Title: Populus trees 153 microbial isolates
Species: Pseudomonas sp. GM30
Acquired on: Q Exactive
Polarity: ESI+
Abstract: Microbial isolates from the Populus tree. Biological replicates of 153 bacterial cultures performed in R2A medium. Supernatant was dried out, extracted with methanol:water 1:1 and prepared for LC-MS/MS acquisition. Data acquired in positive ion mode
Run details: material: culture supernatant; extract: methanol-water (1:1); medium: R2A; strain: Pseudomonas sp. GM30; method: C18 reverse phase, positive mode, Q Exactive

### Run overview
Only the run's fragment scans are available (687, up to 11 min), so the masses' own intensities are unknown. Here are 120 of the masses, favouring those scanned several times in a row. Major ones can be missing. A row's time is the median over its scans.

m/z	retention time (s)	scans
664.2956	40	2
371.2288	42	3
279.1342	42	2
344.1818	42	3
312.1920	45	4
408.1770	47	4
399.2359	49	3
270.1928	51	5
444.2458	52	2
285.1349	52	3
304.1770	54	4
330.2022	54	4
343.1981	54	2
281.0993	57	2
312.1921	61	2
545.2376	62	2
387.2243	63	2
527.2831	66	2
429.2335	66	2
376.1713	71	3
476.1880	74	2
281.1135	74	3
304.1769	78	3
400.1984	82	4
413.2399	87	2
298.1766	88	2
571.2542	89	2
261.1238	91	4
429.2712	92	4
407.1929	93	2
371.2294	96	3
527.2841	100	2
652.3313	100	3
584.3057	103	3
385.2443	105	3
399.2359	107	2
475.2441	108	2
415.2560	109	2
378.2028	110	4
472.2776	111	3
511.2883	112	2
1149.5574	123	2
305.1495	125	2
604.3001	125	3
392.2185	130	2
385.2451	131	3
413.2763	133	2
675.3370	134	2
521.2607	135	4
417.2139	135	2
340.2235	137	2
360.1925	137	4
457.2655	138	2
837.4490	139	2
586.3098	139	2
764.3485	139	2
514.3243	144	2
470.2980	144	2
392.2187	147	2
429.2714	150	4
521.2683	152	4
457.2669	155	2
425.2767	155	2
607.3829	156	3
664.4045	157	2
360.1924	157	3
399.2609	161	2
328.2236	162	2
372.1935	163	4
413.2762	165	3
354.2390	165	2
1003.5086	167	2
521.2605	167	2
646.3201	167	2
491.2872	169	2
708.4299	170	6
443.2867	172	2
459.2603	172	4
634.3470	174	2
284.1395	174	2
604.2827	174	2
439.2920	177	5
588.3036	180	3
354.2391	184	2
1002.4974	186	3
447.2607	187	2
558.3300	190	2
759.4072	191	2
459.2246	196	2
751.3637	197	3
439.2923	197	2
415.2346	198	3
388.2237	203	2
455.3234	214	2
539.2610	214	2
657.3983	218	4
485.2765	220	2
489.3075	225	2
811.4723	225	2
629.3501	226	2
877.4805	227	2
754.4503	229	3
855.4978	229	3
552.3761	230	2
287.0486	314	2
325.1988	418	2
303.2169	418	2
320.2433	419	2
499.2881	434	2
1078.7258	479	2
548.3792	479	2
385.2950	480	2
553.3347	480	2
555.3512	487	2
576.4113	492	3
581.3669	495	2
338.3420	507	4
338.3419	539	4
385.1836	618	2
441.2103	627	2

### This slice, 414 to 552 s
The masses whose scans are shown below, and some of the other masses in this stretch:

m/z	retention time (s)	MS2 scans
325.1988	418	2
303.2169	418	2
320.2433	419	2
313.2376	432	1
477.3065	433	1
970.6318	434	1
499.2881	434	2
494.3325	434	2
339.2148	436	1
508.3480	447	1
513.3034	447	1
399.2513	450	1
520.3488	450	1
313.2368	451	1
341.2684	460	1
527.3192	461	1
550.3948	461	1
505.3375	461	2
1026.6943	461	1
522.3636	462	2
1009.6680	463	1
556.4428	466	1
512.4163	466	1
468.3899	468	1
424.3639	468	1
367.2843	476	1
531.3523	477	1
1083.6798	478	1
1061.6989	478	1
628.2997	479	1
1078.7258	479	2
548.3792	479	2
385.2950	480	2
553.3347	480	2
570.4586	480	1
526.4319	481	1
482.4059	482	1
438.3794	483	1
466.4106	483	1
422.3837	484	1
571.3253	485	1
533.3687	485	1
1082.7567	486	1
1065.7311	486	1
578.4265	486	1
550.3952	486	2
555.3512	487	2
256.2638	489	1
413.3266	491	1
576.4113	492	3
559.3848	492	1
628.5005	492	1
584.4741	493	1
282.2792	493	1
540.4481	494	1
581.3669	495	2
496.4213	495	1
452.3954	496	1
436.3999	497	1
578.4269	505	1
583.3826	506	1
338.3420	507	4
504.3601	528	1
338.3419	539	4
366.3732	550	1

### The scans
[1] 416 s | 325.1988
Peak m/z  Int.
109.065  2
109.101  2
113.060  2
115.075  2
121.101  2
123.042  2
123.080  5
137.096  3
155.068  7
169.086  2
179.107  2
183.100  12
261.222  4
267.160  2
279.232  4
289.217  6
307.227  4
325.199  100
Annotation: C16H30NaO5+; most likely C16H30O5 as [M+Na]+. No structure assigned. A better scan would help confirm this.

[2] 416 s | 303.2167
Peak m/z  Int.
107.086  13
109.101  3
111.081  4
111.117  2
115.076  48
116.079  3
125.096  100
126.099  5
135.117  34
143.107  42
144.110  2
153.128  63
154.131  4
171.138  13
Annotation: Appears at about the same time as scan 1, and the two masses fit one molecule, C16H30O5, as [M+Na]+ there and [M+H]+ here. The ion is then C16H31O5+.
Structure candidates for C16H30O5 [M+H]+, most likely first:
- 3-(3-hydroxydecanoyloxy)hexanoic acid, CCCCCCCC(O)CC(=O)OC(CCC)CC(=O)O 0.13
- 3-(3-hydroxyhexanoyloxy)decanoic acid, CCCCCCCC(CC(=O)O)OC(=O)CC(O)CCC 0.05
- something else 0.82

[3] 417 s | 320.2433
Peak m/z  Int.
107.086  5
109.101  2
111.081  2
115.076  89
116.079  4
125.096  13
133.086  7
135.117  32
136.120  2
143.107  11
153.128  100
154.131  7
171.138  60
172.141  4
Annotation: Appears at about the same time as scan 1, and the two masses fit one molecule, C16H30O5, as [M+Na]+ there and [M+NH4]+ here. The ion is then C16H34NO5+.

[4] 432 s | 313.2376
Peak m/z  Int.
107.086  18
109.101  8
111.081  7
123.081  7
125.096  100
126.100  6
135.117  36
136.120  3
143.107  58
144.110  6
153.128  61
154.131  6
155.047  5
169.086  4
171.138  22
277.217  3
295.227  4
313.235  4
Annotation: Fragment formulas: 153.128 C10H17O+, 125.096 C8H13O+. Ion formula C18H33O4+; adduct and structure open.

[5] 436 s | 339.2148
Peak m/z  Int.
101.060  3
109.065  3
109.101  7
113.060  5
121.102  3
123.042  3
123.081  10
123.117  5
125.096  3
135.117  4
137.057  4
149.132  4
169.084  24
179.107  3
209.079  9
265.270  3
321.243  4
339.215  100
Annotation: Best ion formula, uncertain: C17H32NaO5+. This ion alone may not settle the call.

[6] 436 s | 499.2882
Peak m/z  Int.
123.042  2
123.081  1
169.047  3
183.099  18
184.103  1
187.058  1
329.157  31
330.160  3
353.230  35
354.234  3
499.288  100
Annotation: Fragment formulas: 353.230 C18H34NaO5+, 329.157 C14H26NaO7+, 183.099 C8H16NaO3+, 169.047 C6H10NaO4+. Tentatively CCCCCCCC(CC(=O)O)OC(=O)CC(CCCCC)OC1OC(C)C(O)C(O)C1O or a related isomer (C24H44O9, [M+Na]+). Likely class: Fatty Acyls.
Structure candidates for C24H44O9 [M+Na]+, most likely first:
- CCCCCCCC(CC(=O)O)OC(=O)CC(CCCCC)OC1OC(C)C(O)C(O)C1O 0.14
- CCCCCCCC(CC(=O)OC(CCCCC)CC(=O)O)OC1OC(C)C(O)C(O)C1O (in silico) 0.05
- something else 0.81

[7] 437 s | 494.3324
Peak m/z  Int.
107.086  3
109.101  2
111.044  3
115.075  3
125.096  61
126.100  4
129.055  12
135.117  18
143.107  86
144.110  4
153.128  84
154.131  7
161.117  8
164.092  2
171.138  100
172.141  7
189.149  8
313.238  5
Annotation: Appears at about the same time as scan 6, and together they fit one molecule, C24H44O9, as [M+Na]+ there and [M+NH4]+ here. So this ion is probably C24H48NO9+.
Structure candidates for C24H44O9 [M+NH4]+, most likely first:
- CCCCCCCC(CC(=O)O)OC(=O)CC(CCCCC)OC1OC(C)C(O)C(O)C1O 0.20
- CCCCCCCC(CC(=O)OC(CCCCC)CC(=O)O)OC1OC(C)C(O)C(O)C1O (in silico) 0.04
- something else 0.76

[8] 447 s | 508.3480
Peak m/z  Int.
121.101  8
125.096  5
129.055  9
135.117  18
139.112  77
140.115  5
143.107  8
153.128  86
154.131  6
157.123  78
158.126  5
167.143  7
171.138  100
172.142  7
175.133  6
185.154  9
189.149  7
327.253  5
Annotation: C25H50NO9+; most likely C25H46O9 as [M+NH4]+. No structure assigned. Likely class: Fatty Acyls.
Structure candidates for C25H46O9 [M+NH4]+, most likely first:
- CCCCCCCC(CC(=O)O)OC(=O)CC(CCCCCC)OC1OC(C)C(O)C(O)C1O 0.13
- CCCCCCCC(CC(=O)OC(CCCCCC)CC(=O)O)OC1OC(C)C(O)C(O)C1O (in silico) 0.05
- something else 0.82

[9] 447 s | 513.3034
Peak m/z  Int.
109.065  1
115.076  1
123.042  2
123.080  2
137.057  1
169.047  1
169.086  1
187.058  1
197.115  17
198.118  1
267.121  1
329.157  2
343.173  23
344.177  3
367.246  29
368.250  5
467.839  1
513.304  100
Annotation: Elutes with scan 8, and together they fit one molecule, C25H46O9, as [M+NH4]+ there and [M+Na]+ here. That would make the ion C25H46NaO9+.
Structure candidates for C25H46O9 [M+Na]+, most likely first:
- CCCCCCCC(CC(=O)O)OC(=O)CC(CCCCCC)OC1OC(C)C(O)C(O)C1O 0.24
- CCCCCCCC(CC(=O)OC(CCCCCC)CC(=O)O)OC1OC(C)C(O)C(O)C1O (in silico) 0.03
- something else 0.73

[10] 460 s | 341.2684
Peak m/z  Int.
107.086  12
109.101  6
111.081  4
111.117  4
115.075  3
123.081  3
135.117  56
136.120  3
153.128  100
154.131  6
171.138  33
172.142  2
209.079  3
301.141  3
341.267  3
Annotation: Peaks explained: 171.138 C10H19O2+, 153.128 C10H17O+, 135.117 C10H15+, 111.117 C8H15+, 109.101 C8H13+, 107.086 C8H11+. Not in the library, but it fragments like FA 13:1 ester of 3-hydroxydecanoic acid offset by -42.0470 = -C3H6. Formula C20H36O4, [M+H]+. Likely change: C3H6 fewer (shorter chain). Treat the relationship as a lead only.

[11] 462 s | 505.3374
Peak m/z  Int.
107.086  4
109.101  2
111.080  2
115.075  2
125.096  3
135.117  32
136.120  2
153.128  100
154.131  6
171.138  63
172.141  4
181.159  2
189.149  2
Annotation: Peaks explained: 171.138 C10H19O2+, 153.128 C10H17O+, 135.117 C10H15+. [M+H]+ of Rha-C10-C10 (C26H48O9); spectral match. CCCCCCCC(CC(=O)O)OC(=O)CC(CCCCCCC)OC1OC(C)C(O)C(O)C1O Stereochemistry is not determined.

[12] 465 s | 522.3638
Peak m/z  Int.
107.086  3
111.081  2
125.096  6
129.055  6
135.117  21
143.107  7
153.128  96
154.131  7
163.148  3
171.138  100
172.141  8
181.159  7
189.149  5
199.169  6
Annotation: Comes out with scan 11, and together they fit one molecule, C26H48O9, as [M+H]+ there and [M+NH4]+ here. Likely Rha-C10-C10, CCCCCCCC(CC(=O)O)OC(=O)CC(CCCCCCC)OC1OC(C)C(O)C(O)C1O or a close isomer (C26H48O9, [M+NH4]+). Likely class: Fatty Acyls.

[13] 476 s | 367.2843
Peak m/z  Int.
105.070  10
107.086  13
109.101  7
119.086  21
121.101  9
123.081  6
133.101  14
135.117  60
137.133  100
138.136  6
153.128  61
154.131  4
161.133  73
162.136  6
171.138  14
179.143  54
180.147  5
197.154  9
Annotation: Fragment formulas: 161.133 C12H17+, 153.128 C10H17O+, 137.133 C10H17+. Ion formula C22H39O4+; adduct and structure open. Likely class: Fatty Acyls.

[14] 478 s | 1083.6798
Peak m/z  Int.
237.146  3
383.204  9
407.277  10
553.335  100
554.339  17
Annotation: Ion formula C56H100NaO18+; adduct and structure open. This ion alone may not settle the call. Much of the strong signal is not assigned to this ion.

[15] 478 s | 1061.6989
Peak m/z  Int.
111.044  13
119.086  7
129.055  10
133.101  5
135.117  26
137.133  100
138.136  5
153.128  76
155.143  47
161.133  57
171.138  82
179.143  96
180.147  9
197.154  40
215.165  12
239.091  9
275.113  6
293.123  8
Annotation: Tentatively CCCCC=CCC(CC(=O)OC(CCCCCCCCC)CC(=O)O)OC1OC(C)C(O)C(O)C1O or a related isomer (C28H50O9, [2M+H]+). Likely class: Fatty Acyls. This ion alone may not settle the call.

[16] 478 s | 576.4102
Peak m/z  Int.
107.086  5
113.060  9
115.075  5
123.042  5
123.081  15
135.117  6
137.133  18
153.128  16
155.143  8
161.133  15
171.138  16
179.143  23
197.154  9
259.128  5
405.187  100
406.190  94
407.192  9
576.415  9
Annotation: Small ions: 171.138 C10H19O2+, 161.133 C12H17+, 153.128 C10H17O+, 137.133 C10H17+, 123.081 C8H11O+.

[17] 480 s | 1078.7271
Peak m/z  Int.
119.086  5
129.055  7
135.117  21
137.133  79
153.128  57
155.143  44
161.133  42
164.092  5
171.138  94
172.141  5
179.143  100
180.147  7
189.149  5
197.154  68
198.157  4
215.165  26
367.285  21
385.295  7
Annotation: Comes out with scan 15, and the two masses fit one molecule, C28H50O9, as [2M+H]+ there and [2M+NH4]+ here. Tentatively CCCCC=CCC(CC(=O)OC(CCCCCCCCC)CC(=O)O)OC1OC(C)C(O)C(O)C1O or a related isomer (C28H50O9, [2M+NH4]+). Likely class: Fatty Acyls. This ion alone may not settle the call.

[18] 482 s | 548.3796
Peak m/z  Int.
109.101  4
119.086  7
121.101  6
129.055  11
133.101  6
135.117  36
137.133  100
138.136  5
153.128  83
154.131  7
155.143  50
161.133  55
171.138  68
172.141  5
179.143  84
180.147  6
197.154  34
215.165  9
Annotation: Elutes with scan 15, and the two masses fit one molecule, C28H50O9, as [2M+H]+ there and [M+NH4]+ here. The ion is then C28H54NO9+.
Structure candidates for C28H50O9 [M+NH4]+, most likely first:
- CCCCCCC=CCC(CC(=O)OC(CCCCCCC)CC(=O)O)OC1OC(C)C(O)C(O)C1O 0.29
- CCCCCCC=CCC(CC(=O)O)OC(=O)CC(CCCCCCC)OC1OC(C)C(O)C(O)C1O (in silico) 0.04
- something else 0.67

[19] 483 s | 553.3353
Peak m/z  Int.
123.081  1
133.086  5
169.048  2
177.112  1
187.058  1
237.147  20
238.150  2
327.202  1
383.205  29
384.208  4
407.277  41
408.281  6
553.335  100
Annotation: Assigned product ions: 407.277 C22H40NaO5+, 383.205 C18H32NaO7+, 237.147 C12H22NaO3+. C28H50NaO9+; most likely C28H50O9 as [M+Na]+. No structure assigned. Likely class: Fatty Acyls.

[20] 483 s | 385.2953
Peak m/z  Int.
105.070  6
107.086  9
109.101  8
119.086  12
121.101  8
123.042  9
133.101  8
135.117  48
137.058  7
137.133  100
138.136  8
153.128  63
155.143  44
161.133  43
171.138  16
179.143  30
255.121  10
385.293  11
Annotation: Best ion formula, uncertain: C22H41O5+.

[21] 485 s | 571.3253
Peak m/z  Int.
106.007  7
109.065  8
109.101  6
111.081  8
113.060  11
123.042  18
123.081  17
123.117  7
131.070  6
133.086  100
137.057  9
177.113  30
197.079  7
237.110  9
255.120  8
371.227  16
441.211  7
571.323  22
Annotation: Tentatively CCCCCCCCCC(CC(=O)OC(CCCCCCC)CC(=O)O)OC1OC(C)C(O)C(O)C1O or a related isomer (C28H52O9, [M+K]+). This ion alone may not settle the call.

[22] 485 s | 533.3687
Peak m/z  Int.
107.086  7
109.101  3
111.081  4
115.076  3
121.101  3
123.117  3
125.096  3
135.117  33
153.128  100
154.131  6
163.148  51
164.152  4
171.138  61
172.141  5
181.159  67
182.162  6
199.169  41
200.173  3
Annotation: Elutes with scan 21, and together they fit one molecule, C28H52O9, as [M+K]+ there and [M+H]+ here. Tentatively CCCCCCCCCC(CC(=O)OC(CCCCCCC)CC(=O)O)OC1OC(C)C(O)C(O)C1O or a related isomer (C28H52O9, [M+H]+).
Structure candidates for C28H52O9 [M+H]+, most likely first:
- CCCCCCCCCC(CC(=O)OC(CCCCCCC)CC(=O)O)OC1OC(C)C(O)C(O)C1O 0.26
- CCCCCCCCCC(CC(=O)O)OC(=O)CC(CCCCCCC)OC1OC(C)C(O)C(O)C1O 0.18
- something else 0.56

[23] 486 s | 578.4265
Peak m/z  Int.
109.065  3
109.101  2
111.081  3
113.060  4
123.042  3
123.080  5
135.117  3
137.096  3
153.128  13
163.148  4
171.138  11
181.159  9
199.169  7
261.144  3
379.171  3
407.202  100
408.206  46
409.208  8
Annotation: Small ions: 171.138 C10H19O2+, 153.128 C10H17O+, 123.080 C8H11O+.

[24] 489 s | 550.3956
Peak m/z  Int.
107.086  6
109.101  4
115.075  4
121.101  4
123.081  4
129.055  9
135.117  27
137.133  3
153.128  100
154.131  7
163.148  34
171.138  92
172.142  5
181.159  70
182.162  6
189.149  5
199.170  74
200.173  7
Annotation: Appears at about the same time as scan 21, and together they fit one molecule, C28H52O9, as [M+K]+ there and [M+NH4]+ here. So this ion is probably C28H56NO9+.

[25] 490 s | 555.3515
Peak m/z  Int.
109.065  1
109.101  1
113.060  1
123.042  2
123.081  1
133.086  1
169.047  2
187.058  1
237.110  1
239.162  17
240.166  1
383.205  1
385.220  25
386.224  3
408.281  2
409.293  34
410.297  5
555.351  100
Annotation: Appears at about the same time as scan 21, and the two masses fit one molecule, C28H52O9, as [M+K]+ there and [M+Na]+ here. Fragment formulas: 409.293 C22H42NaO5+, 385.220 C18H34NaO7+, 239.162 C12H24NaO3+. Tentatively CCCCCCCCCC(CC(=O)OC(CCCCCCC)CC(=O)O)OC1OC(C)C(O)C(O)C1O or a related isomer (C28H52O9, [M+Na]+). Likely class: Fatty Acyls.
Structure candidates for C28H52O9 [M+Na]+, most likely first:
- CCCCCCCCCC(CC(=O)OC(CCCCCCC)CC(=O)O)OC1OC(C)C(O)C(O)C1O 0.34
- CCCCCCCCCC(CC(=O)O)OC(=O)CC(CCCCCCC)OC1OC(C)C(O)C(O)C1O 0.08
- something else 0.58

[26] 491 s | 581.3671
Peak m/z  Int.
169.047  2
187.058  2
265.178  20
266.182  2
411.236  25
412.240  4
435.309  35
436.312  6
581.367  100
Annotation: C30H54NaO9+; most likely C30H54O9 as [M+Na]+. No structure assigned.
Structure candidates for C30H54O9 [M+Na]+, most likely first:
- CCCCCCC=CCCCC(CC(=O)OC(CCCCCCC)CC(=O)O)OC1OC(C)C(O)C(O)C1O 0.24
- something else 0.76

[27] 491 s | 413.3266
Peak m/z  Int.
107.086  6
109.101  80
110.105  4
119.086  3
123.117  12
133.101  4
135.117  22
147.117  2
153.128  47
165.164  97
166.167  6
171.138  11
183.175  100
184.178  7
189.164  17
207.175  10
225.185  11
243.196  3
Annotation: C24H45O5+; most likely C24H44O5 as [M+H]+. No structure assigned. Likely class: Fatty Acyls.

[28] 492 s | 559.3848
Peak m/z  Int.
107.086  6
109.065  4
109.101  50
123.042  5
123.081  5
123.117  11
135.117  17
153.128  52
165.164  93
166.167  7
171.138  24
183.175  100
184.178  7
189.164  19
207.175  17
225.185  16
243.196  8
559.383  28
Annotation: Elutes with scan 26, and the two masses fit one molecule, C30H54O9, as [M+Na]+ there and [M+H]+ here. Tentatively CCCCCCCCC=CCC(CC(=O)OC(CCCCCCC)CC(=O)O)OC1OC(C)C(O)C(O)C1O or a related isomer (C30H54O9, [M+H]+). Likely class: Fatty Acyls.

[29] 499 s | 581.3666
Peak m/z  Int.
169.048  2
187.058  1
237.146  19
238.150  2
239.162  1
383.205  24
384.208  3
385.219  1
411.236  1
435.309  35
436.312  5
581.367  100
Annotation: Comes out with scan 28, and together they fit one molecule, C30H54O9, as [M+H]+ there and [M+Na]+ here. That would make the ion C30H54NaO9+.
Structure candidates for C30H54O9 [M+Na]+, most likely first:
- CCCCCCC=CCCCC(CC(=O)OC(CCCCCCC)CC(=O)O)OC1OC(C)C(O)C(O)C1O 0.20
- something else 0.80

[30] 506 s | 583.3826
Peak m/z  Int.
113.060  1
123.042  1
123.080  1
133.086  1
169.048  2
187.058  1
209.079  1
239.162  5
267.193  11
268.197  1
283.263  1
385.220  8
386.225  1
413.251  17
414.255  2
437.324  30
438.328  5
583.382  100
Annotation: Peaks explained: 437.324 C24H46NaO5+, 413.251 C20H38NaO7+, 385.220 C18H34NaO7+, 267.193 C14H28NaO3+, 239.162 C12H24NaO3+, 169.048 C6H10NaO4+. C30H56NaO9+; most likely C30H56O9 as [M+Na]+. No structure assigned.
Structure candidates for C30H56O9 [M+Na]+, most likely first:
- CCCCCCCCCCCC(CC(=O)OC(CCCCCCC)CC(=O)O)OC1OC(C)C(O)C(O)C1O 0.14
- CCCCCCCCCC(CC(=O)O)OC(=O)CC(CCCCCCCCC)OC1OC(C)C(O)C(O)C1O 0.13
- CCCCCCCCCCCC(CC(=O)O)OC(=O)CC(CCCCCCC)OC1OC(C)C(O)C(O)C1O (in silico) 0.03
- something else 0.70

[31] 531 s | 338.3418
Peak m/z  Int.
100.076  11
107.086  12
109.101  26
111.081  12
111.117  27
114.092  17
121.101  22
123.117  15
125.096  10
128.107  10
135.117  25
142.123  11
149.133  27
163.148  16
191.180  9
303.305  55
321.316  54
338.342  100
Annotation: Assigned product ions: 321.316 C22H41O+, 303.305 C22H39+, 149.133 C11H17+, 135.117 C10H15+, 111.117 C8H15+, 109.101 C8H13+. C22H44NO+; most likely C22H43NO as [M+H]+. No structure assigned. Likely class: Fatty Acyls.

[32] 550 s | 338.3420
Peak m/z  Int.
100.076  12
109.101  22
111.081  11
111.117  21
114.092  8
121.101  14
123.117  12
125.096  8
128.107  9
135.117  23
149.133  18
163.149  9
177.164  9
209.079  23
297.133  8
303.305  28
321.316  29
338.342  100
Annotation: Tentatively the lipid FA 22:1 amide (C22H43NO, [M+H]+).

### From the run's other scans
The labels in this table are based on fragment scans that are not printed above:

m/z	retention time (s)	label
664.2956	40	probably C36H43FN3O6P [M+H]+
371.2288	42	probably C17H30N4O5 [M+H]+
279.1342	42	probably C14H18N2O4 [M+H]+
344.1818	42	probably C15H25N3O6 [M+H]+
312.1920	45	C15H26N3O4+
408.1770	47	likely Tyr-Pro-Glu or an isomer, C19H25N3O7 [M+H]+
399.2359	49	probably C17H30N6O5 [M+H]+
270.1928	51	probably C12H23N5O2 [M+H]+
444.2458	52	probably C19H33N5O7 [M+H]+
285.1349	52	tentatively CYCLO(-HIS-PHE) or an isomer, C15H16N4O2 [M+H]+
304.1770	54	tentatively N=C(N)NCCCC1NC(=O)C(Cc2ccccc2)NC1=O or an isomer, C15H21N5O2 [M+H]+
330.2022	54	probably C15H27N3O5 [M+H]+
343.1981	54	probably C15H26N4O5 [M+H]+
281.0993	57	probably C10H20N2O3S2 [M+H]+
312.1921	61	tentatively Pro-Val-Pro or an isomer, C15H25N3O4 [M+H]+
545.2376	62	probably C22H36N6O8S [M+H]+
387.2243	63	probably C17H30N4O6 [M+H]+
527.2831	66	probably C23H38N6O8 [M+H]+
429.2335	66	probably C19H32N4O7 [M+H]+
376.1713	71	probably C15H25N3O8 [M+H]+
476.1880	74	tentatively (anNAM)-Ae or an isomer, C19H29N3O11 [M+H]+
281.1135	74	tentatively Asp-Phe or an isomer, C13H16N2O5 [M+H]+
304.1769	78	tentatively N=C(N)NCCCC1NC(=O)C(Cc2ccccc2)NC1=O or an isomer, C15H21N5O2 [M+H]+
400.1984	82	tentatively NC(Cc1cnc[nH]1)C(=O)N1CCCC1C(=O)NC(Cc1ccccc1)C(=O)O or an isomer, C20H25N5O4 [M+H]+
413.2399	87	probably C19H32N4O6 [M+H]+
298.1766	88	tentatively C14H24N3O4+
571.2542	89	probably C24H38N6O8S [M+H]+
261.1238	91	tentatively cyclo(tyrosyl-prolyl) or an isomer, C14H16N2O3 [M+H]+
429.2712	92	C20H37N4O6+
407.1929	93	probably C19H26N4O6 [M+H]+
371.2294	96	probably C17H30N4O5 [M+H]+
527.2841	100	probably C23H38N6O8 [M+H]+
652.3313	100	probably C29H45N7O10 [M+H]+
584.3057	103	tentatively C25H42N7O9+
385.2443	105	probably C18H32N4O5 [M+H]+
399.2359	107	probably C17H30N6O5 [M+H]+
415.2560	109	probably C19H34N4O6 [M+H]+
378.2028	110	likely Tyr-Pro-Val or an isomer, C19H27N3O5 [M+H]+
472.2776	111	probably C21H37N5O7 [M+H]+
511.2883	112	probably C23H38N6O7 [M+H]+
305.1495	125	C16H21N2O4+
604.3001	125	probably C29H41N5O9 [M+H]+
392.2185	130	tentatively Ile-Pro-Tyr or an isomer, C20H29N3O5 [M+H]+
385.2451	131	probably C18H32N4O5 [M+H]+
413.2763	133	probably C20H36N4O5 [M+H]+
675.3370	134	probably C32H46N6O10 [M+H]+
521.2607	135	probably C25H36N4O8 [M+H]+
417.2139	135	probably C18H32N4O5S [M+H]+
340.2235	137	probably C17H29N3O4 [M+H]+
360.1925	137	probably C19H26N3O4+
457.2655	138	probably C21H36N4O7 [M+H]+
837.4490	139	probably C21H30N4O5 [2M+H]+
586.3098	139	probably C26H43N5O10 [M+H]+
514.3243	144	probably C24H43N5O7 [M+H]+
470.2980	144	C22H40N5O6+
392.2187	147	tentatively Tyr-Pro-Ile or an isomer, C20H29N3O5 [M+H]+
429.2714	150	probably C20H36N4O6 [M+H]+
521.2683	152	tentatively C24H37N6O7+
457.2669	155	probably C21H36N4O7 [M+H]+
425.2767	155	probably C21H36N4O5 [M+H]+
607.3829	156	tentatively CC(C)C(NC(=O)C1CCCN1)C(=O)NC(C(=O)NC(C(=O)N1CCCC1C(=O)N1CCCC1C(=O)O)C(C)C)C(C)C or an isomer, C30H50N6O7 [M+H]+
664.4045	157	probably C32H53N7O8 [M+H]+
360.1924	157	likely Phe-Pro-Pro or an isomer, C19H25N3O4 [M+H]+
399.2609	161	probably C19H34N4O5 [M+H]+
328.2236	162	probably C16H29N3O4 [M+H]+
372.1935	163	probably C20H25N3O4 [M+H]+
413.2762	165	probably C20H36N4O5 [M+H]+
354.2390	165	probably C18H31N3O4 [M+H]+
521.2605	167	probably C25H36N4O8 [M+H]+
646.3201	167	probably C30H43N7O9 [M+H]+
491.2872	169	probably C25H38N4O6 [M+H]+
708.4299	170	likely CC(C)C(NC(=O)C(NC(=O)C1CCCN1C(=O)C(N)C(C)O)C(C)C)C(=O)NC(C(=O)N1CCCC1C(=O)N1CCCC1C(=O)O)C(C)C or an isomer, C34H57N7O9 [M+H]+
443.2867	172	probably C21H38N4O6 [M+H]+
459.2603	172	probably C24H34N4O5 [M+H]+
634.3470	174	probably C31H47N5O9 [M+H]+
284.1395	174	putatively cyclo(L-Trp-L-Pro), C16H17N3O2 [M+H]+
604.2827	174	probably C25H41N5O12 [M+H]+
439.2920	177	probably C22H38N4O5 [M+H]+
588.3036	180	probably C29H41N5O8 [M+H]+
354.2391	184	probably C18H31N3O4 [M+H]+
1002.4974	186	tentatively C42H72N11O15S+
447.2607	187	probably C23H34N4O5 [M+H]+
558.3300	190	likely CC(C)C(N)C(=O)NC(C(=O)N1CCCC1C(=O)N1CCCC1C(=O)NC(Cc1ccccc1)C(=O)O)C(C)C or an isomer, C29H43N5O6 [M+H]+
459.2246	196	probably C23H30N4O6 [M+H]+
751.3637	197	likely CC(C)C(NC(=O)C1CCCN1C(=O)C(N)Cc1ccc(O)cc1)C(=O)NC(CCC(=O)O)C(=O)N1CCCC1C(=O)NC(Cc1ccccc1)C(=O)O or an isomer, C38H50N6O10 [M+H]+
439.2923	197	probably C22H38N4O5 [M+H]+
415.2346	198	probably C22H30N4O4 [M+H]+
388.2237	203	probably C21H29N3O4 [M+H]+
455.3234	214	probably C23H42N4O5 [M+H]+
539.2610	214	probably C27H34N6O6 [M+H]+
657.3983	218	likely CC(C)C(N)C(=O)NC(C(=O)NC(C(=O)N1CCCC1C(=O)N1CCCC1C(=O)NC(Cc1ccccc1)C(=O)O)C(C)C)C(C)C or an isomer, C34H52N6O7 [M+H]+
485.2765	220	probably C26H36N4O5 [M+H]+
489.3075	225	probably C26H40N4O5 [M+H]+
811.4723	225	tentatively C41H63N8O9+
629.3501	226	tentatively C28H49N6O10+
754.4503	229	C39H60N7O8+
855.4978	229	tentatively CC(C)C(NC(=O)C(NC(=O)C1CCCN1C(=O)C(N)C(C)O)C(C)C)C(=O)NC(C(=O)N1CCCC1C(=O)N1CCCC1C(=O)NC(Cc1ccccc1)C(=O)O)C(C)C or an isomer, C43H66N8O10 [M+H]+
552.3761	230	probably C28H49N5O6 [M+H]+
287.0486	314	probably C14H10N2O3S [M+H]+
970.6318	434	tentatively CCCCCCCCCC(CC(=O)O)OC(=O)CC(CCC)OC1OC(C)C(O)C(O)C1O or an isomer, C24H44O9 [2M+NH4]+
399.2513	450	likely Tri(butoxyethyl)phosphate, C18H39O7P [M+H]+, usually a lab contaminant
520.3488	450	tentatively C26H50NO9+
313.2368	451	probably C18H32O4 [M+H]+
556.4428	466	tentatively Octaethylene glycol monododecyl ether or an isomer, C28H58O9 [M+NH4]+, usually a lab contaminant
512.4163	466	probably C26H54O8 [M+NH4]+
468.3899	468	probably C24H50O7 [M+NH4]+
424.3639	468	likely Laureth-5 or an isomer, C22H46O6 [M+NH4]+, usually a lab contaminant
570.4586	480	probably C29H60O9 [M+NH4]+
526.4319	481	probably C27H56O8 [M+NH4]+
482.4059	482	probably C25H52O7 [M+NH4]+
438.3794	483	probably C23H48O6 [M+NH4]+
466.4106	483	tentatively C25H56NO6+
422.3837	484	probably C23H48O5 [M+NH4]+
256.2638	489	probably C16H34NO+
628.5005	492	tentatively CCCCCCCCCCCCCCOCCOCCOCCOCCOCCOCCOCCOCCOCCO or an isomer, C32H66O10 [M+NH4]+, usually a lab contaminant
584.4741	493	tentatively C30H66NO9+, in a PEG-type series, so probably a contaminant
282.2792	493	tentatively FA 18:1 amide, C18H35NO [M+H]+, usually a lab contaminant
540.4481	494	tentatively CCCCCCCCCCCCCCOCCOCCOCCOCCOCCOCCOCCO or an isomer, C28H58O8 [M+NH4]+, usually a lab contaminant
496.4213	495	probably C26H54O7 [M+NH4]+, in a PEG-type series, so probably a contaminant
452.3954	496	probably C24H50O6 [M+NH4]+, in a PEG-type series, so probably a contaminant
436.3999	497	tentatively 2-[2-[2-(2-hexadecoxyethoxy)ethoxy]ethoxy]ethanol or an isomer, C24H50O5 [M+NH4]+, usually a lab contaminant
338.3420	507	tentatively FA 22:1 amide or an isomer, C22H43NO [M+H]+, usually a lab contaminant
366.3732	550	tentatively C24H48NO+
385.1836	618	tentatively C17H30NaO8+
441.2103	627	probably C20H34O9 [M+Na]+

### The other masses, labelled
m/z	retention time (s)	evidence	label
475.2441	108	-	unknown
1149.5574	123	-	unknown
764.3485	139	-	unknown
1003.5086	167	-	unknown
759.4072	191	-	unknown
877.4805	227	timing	probably [M+Na]+ of the molecule that gives 855.4978 (C43H66N8O10)
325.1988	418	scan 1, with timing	probably [M+Na]+ of the molecule that gives 303.2169 (C16H30O5)
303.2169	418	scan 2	probably C16H30O5 [M+H]+
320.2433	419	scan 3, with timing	probably [M+NH4]+ of the molecule that gives 303.2169 (C16H30O5)
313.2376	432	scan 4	C18H33O4+
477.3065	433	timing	probably [M+H]+ of the molecule that gives 499.2881 (C24H44O9)
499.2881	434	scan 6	tentatively CCCCCCCC(CC(=O)O)OC(=O)CC(CCCCC)OC1OC(C)C(O)C(O)C1O or an isomer, C24H44O9 [M+Na]+
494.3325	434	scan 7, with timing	probably [M+NH4]+ of the molecule that gives 499.2881 (C24H44O9)
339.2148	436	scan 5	tentatively C17H32NaO5+
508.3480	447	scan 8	probably C25H46O9 [M+NH4]+
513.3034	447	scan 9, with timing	probably [M+Na]+ of the molecule that gives 508.3480 (C25H46O9)
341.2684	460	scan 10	probably C20H36O4 [M+H]+
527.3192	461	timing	probably [M+Na]+ of the molecule that gives 505.3375 (putatively Rha-C10-C10 or an isomer)
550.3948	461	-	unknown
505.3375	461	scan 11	putatively Rha-C10-C10 or an isomer, C26H48O9 [M+H]+
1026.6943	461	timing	probably [2M+NH4]+ of the molecule that gives 505.3375 (putatively Rha-C10-C10 or an isomer)
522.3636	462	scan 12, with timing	probably [M+NH4]+ of the molecule that gives 505.3375 (putatively Rha-C10-C10 or an isomer)
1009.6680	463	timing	probably [2M+H]+ of the molecule that gives 505.3375 (putatively Rha-C10-C10 or an isomer)
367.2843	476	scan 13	C22H39O4+
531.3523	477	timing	probably [M+H]+ of the molecule that gives 1061.6989 (C28H50O9)
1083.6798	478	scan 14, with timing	probably [2M+Na]+ of the molecule that gives 1061.6989 (C28H50O9)
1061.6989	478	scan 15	tentatively CCCCC=CCC(CC(=O)OC(CCCCCCCCC)CC(=O)O)OC1OC(C)C(O)C(O)C1O or an isomer, C28H50O9 [2M+H]+
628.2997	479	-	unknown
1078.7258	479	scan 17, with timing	probably [2M+NH4]+ of the molecule that gives 1061.6989 (C28H50O9)
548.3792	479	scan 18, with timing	probably [M+NH4]+ of the molecule that gives 1061.6989 (C28H50O9)
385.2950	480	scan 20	tentatively C22H41O5+
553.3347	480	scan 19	probably C28H50O9 [M+Na]+
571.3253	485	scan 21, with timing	probably [M+K]+ of the molecule that gives 533.3687 (C28H52O9)
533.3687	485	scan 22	tentatively CCCCCCCCCC(CC(=O)OC(CCCCCCC)CC(=O)O)OC1OC(C)C(O)C(O)C1O or an isomer, C28H52O9 [M+H]+
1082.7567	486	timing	probably [2M+NH4]+ of the molecule that gives 533.3687 (C28H52O9)
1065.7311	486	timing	probably [2M+H]+ of the molecule that gives 533.3687 (C28H52O9)
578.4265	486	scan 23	unknown
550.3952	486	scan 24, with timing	probably [M+NH4]+ of the molecule that gives 533.3687 (C28H52O9)
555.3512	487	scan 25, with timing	probably [M+Na]+ of the molecule that gives 533.3687 (C28H52O9)
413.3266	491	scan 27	probably C24H44O5 [M+H]+
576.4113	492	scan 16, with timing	probably [M+NH4]+ of the molecule that gives 559.3848 (C30H54O9)
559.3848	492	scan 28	tentatively CCCCCCCCC=CCC(CC(=O)OC(CCCCCCC)CC(=O)O)OC1OC(C)C(O)C(O)C1O or an isomer, C30H54O9 [M+H]+
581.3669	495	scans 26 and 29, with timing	probably [M+Na]+ of the molecule that gives 559.3848 (C30H54O9)
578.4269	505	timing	probably [M+NH4]+ of the molecule that gives 583.3826 (C30H56O9)
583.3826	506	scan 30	probably C30H56O9 [M+Na]+
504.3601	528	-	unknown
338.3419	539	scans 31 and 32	tentatively FA 22:1 amide, C22H43NO [M+H]+, usually a lab contaminant

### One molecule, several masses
- At 229 s, 2 masses probably come from one molecule, tentatively CC(C)C(NC(=O)C(NC(=O)C1CCCN1C(=O)C(N)C(C)O)C(C)C)C(=O)NC(C(=O)N1CCCC1C(=O)N1CCCC1C(=O)NC(Cc1ccccc1)C(=O)O)C(C)C or an isomer (C43H66N8O10): 855.4978 [M+H]+ and 877.4805 [M+Na]+.
- At 418 s, 3 masses probably come from one molecule, C16H30O5: 303.2169 [M+H]+, 325.1988 [M+Na]+ and 320.2433 [M+NH4]+.
- At 434 s, 3 masses probably come from one molecule, tentatively CCCCCCCC(CC(=O)O)OC(=O)CC(CCCCC)OC1OC(C)C(O)C(O)C1O or an isomer (C24H44O9): 499.2881 [M+Na]+, 477.3065 [M+H]+ and 494.3325 [M+NH4]+.
- At 447 s, 2 masses probably come from one molecule, C25H46O9: 508.3480 [M+NH4]+ and 513.3034 [M+Na]+.
- At 461 s, 5 masses probably come from one molecule, putatively Rha-C10-C10 or an isomer (C26H48O9): 505.3375 [M+H]+, 527.3192 [M+Na]+, 522.3636 [M+NH4]+, 1009.6680 [2M+H]+ and 1026.6943 [2M+NH4]+.
- At 478 s, 5 masses probably come from one molecule, tentatively CCCCC=CCC(CC(=O)OC(CCCCCCCCC)CC(=O)O)OC1OC(C)C(O)C(O)C1O or an isomer (C28H50O9): 1061.6989 [2M+H]+, 531.3523 [M+H]+, 548.3792 [M+NH4]+, 1083.6798 [2M+Na]+ and 1078.7258 [2M+NH4]+.
- At 485 s, 6 masses probably come from one molecule, tentatively CCCCCCCCCC(CC(=O)OC(CCCCCCC)CC(=O)O)OC1OC(C)C(O)C(O)C1O or an isomer (C28H52O9): 533.3687 [M+H]+, 555.3512 [M+Na]+, 550.3952 [M+NH4]+, 571.3253 [M+K]+, 1065.7311 [2M+H]+ and 1082.7567 [2M+NH4]+.
- At 492 s, 3 masses probably come from one molecule, tentatively CCCCCCCCC=CCC(CC(=O)OC(CCCCCCC)CC(=O)O)OC1OC(C)C(O)C(O)C1O or an isomer (C30H54O9): 559.3848 [M+H]+, 581.3669 [M+Na]+ and 576.4113 [M+NH4]+.
- At 506 s, 2 masses probably come from one molecule, C30H56O9: 583.3826 [M+Na]+ and 578.4269 [M+NH4]+.